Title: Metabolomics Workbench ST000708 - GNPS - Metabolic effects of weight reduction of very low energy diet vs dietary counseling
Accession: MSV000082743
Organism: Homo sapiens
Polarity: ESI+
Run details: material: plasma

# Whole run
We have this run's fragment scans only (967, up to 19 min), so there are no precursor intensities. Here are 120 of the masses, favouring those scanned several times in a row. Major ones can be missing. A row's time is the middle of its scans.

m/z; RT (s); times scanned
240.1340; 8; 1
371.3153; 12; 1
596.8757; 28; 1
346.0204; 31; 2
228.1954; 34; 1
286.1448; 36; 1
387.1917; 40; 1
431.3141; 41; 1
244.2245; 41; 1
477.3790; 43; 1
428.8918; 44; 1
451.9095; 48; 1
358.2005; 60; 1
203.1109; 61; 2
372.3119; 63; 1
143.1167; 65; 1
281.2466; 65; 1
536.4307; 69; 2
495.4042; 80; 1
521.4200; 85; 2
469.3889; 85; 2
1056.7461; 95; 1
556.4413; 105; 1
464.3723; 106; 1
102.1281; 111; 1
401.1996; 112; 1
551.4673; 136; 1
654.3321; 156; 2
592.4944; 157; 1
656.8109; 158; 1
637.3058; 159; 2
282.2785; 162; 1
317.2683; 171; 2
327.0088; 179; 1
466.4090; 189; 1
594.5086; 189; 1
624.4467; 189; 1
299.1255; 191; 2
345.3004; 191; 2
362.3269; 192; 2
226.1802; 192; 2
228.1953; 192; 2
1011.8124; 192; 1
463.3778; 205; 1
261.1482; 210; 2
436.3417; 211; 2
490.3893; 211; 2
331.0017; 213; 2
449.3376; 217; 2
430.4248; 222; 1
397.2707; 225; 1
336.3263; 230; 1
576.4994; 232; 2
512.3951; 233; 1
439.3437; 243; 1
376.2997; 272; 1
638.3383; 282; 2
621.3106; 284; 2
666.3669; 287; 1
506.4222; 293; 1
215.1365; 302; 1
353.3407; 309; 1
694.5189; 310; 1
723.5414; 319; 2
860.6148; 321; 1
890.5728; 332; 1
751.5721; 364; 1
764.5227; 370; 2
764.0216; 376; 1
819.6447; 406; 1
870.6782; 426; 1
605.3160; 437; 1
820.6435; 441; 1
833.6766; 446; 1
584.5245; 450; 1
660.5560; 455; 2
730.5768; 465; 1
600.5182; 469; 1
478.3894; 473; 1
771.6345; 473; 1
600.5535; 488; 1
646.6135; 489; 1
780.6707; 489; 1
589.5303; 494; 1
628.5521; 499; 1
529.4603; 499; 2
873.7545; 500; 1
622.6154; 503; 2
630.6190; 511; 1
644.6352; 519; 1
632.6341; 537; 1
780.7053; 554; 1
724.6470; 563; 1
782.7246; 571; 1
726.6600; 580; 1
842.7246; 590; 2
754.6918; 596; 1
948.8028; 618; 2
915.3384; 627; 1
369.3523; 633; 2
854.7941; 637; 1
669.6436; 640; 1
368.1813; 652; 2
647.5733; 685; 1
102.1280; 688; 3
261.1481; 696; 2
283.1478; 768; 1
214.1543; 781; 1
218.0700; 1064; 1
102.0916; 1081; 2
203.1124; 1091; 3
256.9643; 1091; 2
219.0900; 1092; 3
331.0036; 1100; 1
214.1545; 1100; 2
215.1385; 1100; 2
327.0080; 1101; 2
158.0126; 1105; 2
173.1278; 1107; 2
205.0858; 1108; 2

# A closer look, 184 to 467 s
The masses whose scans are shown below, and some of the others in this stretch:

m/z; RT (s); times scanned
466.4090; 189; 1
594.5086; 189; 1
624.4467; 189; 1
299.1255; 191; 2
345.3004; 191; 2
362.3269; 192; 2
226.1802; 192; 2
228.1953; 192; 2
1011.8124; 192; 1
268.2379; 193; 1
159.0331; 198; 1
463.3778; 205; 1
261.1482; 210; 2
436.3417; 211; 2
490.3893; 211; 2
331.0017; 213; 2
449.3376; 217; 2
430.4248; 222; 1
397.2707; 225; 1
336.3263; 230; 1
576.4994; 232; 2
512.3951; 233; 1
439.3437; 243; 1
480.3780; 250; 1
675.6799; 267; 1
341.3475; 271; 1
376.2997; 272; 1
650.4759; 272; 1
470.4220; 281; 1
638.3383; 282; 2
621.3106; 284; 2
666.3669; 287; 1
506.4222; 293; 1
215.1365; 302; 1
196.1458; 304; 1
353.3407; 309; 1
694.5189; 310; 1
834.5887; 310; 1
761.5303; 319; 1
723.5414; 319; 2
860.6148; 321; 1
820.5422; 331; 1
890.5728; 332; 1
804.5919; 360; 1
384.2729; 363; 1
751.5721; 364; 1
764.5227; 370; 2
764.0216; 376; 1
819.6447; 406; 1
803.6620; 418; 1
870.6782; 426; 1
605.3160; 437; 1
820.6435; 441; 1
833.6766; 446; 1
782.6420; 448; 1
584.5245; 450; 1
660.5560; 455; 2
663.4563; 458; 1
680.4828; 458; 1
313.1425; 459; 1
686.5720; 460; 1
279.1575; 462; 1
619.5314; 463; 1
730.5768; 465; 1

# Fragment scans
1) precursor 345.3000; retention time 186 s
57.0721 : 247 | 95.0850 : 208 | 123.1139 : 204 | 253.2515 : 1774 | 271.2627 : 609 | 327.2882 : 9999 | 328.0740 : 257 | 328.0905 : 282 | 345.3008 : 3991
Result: Ion formula C20H41O4+; adduct and structure open. Estimated probability 1.00. Likely class: Glycerolipids.
Assigned peaks: 345.3008: precursor; 327.2882: C20H39O3+; 271.2627: C17H35O2+; 253.2515: C17H33O+

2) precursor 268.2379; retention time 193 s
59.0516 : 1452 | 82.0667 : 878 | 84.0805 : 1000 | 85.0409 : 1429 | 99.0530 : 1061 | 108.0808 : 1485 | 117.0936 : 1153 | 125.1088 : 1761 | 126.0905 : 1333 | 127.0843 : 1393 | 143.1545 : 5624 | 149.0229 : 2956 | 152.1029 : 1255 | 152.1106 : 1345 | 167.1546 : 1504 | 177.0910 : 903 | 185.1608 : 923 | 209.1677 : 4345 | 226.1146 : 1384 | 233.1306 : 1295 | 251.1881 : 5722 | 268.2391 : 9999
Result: Small ions: 167.1546 C10H19N2+, 143.1545 C8H19N2+, 108.0808 C7H10N+, 84.0805 C5H10N+. No confident formula. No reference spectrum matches.

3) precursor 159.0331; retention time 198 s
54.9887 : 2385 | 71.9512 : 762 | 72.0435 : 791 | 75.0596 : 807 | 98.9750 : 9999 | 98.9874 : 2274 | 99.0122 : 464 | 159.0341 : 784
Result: Likely inorganic or metal-containing ion. Estimated probability 0.80.

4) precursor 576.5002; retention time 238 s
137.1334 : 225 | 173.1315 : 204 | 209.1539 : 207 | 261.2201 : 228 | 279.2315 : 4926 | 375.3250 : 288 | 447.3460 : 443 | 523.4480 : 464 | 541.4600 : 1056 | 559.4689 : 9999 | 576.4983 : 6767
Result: Likely formula C36H62O4 ([M+NH4]+, ion C36H66NO4+). Estimated probability 0.98. Likely class: Fatty Acyls.
Assigned peaks: 576.4983: precursor; 559.4689: C36H63O4+; 541.4600: C36H61O3+; 523.4480: C36H59O2+; 447.3460: C28H47O4+; 279.2315: C18H31O2+

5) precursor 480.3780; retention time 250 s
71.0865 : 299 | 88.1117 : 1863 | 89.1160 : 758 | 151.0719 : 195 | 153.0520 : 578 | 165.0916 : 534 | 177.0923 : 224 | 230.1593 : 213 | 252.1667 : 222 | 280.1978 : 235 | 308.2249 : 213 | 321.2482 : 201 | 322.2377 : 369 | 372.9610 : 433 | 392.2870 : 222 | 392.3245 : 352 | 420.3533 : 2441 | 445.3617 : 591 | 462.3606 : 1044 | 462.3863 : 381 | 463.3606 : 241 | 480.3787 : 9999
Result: Small ions: 165.0916 C10H13O2+, 88.1117 C5H14N+. No confident formula. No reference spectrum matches.

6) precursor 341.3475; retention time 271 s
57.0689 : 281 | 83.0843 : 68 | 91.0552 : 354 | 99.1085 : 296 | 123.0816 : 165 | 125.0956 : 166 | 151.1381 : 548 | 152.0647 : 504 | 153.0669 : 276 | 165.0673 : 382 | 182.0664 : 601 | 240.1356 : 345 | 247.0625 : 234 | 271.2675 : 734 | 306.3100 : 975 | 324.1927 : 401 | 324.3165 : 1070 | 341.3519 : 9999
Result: Neutral losses: H2O + NH3 to 306.3100. Small ions: 57.0689 C4H9+. No confident formula. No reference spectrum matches.

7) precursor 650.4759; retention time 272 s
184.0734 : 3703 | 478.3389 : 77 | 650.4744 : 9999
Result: Likely formula C34H68NO8P ([M+H]+, ion C34H69NO8P+). Estimated probability 0.91. Likely class: Glycerophospholipids.
Assigned peaks: 650.4744: precursor; 184.0734: C5H15NO4P+

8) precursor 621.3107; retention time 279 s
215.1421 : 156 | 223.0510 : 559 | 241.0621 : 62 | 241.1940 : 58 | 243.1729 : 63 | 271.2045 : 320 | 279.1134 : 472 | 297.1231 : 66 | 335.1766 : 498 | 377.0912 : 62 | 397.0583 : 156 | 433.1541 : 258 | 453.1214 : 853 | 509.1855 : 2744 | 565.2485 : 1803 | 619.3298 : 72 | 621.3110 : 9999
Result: Likely formula C33H50O7P2 ([M+H]+, ion C33H51O7P2+). Estimated probability 0.94. Likely class: Benzene and substituted derivatives.
Assigned peaks: 621.3110: precursor; 565.2485: C29H43O7P2+; 509.1855: C25H35O7P2+; 453.1214: C21H27O7P2+; 433.1541: C19H31O7P2+; 397.0583: C17H19O7P2+; 335.1766: C19H28O3P+; 279.1134: C15H20O3P+; 271.2045: C19H27O+; 223.0510: C11H12O3P+; 215.1421: C15H19O+

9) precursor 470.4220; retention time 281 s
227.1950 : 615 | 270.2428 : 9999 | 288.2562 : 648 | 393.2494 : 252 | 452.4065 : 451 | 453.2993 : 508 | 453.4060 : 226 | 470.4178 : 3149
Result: Candidate ion formulas, none certain: C28H56NO4+, score 0.47. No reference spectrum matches.

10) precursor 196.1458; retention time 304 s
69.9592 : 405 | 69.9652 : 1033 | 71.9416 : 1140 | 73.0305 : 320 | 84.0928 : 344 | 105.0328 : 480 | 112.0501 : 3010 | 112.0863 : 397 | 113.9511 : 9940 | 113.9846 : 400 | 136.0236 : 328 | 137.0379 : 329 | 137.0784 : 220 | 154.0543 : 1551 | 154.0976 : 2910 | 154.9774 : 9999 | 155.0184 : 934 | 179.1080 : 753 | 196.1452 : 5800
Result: Neutral losses: C3H6 to 154.0976. Small ions: 112.0501 C4H6N3O+. No confident formula. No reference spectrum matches.

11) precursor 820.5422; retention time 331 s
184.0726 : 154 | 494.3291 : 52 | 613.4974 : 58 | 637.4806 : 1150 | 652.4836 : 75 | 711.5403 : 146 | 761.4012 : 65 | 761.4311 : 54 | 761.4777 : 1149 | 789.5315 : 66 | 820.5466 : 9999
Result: Likely formula C44H80NO9P ([M+Na]+, ion C44H80NNaO9P+). Estimated probability 0.90. Likely class: Glycerophospholipids.

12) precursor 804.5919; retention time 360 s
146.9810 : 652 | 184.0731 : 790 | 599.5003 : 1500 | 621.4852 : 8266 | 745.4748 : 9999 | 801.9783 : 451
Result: Tentative composition C47H83NO7P+. This ion alone may not settle the call.

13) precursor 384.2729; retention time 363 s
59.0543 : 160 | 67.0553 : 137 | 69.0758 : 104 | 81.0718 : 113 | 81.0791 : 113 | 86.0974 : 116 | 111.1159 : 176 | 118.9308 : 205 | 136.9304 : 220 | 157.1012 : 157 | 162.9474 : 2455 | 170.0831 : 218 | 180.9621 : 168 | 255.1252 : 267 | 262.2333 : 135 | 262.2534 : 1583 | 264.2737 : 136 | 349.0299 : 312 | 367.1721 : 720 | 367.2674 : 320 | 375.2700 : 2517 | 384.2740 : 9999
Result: Small ions: 157.1012 C12H13+, 111.1159 C8H15+. No confident formula. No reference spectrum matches.

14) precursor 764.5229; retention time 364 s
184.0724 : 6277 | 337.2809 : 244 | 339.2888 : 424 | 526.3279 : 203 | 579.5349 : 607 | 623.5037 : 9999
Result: Ion formula C43H75NO8P+; adduct and structure open. Estimated probability 0.99. Likely class: Glycerophospholipids.
Assigned peaks: 623.5037: C41H67O4+; 579.5349: C37H71O4+; 339.2888: C21H39O3+; 184.0724: C5H15NO4P+

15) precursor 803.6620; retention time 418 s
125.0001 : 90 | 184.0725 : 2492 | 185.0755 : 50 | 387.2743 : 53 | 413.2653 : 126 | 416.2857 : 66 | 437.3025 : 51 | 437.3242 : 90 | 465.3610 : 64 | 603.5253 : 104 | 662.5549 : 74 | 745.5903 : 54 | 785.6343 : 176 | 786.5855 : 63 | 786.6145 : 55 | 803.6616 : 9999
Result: Likely formula C45H91N2O7P ([M+H]+, ion C45H92N2O7P+). Estimated probability 0.75.
Assigned peaks: 803.6616: precursor; 184.0725: C5H15NO4P+

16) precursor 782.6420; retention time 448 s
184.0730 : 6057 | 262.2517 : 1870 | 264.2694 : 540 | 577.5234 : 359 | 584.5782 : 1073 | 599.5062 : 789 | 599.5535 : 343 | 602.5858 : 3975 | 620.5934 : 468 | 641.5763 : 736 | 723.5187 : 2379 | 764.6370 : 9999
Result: Tentative composition C46H89NO6P+. This ion alone may not settle the call. Estimated probability 0.66.
Assigned peaks: 620.5934: C40H78NO3+; 602.5858: C40H76NO2+; 584.5782: C40H74NO+; 264.2694: C18H34N+; 262.2517: C18H32N+; 184.0730: C5H15NO4P+

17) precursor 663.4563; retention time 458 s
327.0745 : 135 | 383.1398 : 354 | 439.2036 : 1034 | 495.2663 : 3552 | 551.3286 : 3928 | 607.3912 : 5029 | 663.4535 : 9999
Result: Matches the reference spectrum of Tris(2,4-di-tert-butylphenyl)phosphate. Formula C42H63O4P, ion [M+H]+, structure CC(C)(C)c1ccc(OP(=O)(Oc2ccc(C(C)(C)C)cc2C(C)(C)C)Oc2ccc(C(C)(C)C)cc2C(C)(C)C)c(C(C)(C)C)c1. Isomers are not excluded. Compound class: Organic acids and derivatives > Organic phosphoric acids and derivatives.
Assigned peaks: 663.4535: precursor; 607.3912: C38H56O4P+; 551.3286: C34H48O4P+; 495.2663: C30H40O4P+; 439.2036: C26H32O4P+; 383.1398: C22H24O4P+

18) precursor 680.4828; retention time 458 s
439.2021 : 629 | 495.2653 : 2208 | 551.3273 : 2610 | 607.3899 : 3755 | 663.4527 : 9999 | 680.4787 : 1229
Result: Elutes with scan 17, and the two masses fit one molecule, C42H63O4P, as [M+H]+ there and [M+NH4]+ here. Likely Tris(2,4-di-tert-butylphenyl)phosphate, CC(C)(C)c1ccc(OP(=O)(Oc2ccc(C(C)(C)C)cc2C(C)(C)C)Oc2ccc(C(C)(C)C)cc2C(C)(C)C)c(C(C)(C)C)c1 (C42H63O4P, [M+NH4]+). Estimated probability 0.73. Likely class: Organic phosphoric acids and derivatives.
Chance of each structure for C42H63O4P [M+NH4]+: Tris(2,4-di-tert-butylphenyl)phosphate, CC(C)(C)c1ccc(OP(=O)(Oc2ccc(C(C)(C)C)cc2C(C)(C)C)Oc2ccc(C(C)(C)C)cc2C(C)(C)C)c(C(C)(C)C)c1 (73%); tris(3,5-ditert-butylphenyl) phosphate, CC(C)(C)c1cc(OP(=O)(Oc2cc(C(C)(C)C)cc(C(C)(C)C)c2)Oc2cc(C(C)(C)C)cc(C(C)(C)C)c2)cc(C(C)(C)C)c1 (4%); something else (23%)
Assigned peaks: 680.4787: precursor; 663.4527: C42H64O4P+; 607.3899: C38H56O4P+; 551.3273: C34H48O4P+; 495.2653: C30H40O4P+; 439.2021: C26H32O4P+

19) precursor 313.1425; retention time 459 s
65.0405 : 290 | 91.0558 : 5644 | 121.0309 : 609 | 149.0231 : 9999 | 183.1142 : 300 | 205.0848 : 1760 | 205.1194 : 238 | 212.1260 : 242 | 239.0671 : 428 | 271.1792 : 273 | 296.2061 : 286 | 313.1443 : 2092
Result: [M+H]+ of C19H20O4; probably Benzyl butyl phthalate, CCCCOC(=O)c1ccccc1C(=O)OCc1ccccc1 or a near isomer. Estimated probability 0.79. Likely class: Benzene and substituted derivatives. A better scan would help confirm this.
Assigned peaks: 313.1443: precursor; 205.0848: C12H13O3+; 149.0231: C8H5O3+

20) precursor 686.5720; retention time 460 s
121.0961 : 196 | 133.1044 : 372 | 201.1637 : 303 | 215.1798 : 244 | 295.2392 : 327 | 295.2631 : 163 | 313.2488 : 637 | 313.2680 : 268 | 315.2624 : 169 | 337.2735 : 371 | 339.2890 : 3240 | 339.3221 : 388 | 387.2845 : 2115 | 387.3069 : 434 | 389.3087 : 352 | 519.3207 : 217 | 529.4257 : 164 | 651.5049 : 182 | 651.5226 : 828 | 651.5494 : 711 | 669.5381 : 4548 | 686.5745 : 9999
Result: Ion formula C43H76NO5+; adduct and structure open. A better scan would help confirm this.

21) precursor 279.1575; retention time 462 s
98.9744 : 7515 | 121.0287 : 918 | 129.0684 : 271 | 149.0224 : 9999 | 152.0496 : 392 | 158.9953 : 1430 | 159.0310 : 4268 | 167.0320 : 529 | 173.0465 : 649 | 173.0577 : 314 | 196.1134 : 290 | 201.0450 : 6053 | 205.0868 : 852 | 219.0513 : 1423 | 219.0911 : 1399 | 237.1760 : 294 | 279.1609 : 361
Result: Likely calcium adduct ion: CaC10H27N2O4+. Estimated probability 0.73.

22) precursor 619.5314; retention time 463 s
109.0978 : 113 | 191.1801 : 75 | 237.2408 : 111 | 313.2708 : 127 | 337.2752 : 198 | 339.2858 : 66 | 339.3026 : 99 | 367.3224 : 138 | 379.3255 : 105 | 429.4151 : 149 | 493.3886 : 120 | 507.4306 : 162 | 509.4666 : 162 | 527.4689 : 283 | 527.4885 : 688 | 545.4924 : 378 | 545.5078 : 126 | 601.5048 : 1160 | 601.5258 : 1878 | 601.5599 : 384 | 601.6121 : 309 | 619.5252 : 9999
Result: Ion formula C39H71O5+; adduct and structure open. A better scan would help confirm this.

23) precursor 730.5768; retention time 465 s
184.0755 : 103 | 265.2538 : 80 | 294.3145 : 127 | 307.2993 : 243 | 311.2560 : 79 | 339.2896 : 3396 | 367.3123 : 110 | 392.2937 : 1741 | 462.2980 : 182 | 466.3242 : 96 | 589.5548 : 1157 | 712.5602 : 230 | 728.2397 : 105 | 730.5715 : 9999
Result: Tentatively the lipid PE O-36:2 (C41H80NO7P, [M+H]+). Estimated probability 0.55.
Assigned peaks: 730.5715: precursor; 712.5602: C41H79NO6P+; 589.5548: C39H73O3+; 462.2980: C23H45NO6P+; 339.2896: C21H39O3+; 307.2993: C21H39O+

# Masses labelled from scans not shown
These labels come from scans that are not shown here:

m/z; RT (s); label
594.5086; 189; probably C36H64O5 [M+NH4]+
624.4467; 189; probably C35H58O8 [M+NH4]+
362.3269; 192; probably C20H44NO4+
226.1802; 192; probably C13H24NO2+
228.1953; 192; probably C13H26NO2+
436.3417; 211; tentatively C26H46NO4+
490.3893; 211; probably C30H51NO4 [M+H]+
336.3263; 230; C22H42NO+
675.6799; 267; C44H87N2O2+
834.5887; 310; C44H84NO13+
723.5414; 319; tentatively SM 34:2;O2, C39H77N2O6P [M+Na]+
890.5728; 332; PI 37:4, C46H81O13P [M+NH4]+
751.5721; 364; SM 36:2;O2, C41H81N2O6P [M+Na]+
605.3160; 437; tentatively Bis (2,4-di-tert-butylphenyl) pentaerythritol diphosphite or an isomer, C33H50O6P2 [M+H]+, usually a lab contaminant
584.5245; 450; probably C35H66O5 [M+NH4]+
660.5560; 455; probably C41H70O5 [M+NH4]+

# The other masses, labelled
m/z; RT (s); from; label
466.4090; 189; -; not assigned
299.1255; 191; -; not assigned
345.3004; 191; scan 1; C20H41O4+
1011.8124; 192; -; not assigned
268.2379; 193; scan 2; not assigned
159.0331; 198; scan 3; probably an inorganic or metal-containing ion
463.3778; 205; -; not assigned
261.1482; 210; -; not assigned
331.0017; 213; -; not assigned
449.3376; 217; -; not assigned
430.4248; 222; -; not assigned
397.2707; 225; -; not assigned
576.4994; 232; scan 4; probably C36H62O4 [M+NH4]+
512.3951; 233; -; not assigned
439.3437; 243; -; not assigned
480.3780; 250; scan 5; not assigned
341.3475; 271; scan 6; not assigned
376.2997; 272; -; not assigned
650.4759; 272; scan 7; probably C34H68NO8P [M+H]+
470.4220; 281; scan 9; not assigned
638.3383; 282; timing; probably [M+NH4]+ of the molecule that gives 621.3106 (C33H50O7P2)
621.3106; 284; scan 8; probably C33H50O7P2 [M+H]+
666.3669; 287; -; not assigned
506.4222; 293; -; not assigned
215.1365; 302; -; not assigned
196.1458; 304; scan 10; not assigned
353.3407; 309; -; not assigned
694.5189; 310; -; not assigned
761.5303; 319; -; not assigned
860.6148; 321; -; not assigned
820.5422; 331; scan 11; probably C44H80NO9P [M+Na]+
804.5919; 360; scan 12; tentatively C47H83NO7P+
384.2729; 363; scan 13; not assigned
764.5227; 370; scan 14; C43H75NO8P+
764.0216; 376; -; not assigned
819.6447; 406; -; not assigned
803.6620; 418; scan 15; probably C45H91N2O7P [M+H]+
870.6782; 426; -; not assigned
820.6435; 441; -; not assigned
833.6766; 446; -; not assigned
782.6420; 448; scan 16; tentatively C46H89NO6P+
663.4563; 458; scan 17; putatively Tris(2,4-di-tert-butylphenyl)phosphate, C42H63O4P [M+H]+, usually a lab contaminant
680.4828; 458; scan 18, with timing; probably [M+NH4]+ of the molecule that gives 663.4563 (putatively Tris(2,4-di-tert-butylphenyl)phosphate), usually a lab contaminant
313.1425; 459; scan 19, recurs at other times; likely Benzyl butyl phthalate or an isomer, C19H20O4 [M+H]+, usually a lab contaminant (perhaps background, or a peak's tail)
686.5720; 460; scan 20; probably C43H76NO5+
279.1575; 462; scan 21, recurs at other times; probably a calcium adduct ion (perhaps background, or a peak's tail)
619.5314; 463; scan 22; probably C39H71O5+
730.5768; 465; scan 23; tentatively PE O-36:2, C41H80NO7P [M+H]+

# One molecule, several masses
- At 284 s, 2 masses probably come from one molecule, C33H50O7P2: 621.3106 [M+H]+ and 638.3383 [M+NH4]+.
- At 458 s, 2 masses probably come from one molecule, putatively Tris(2,4-di-tert-butylphenyl)phosphate (C42H63O4P), usually a lab contaminant: 663.4563 [M+H]+ and 680.4828 [M+NH4]+.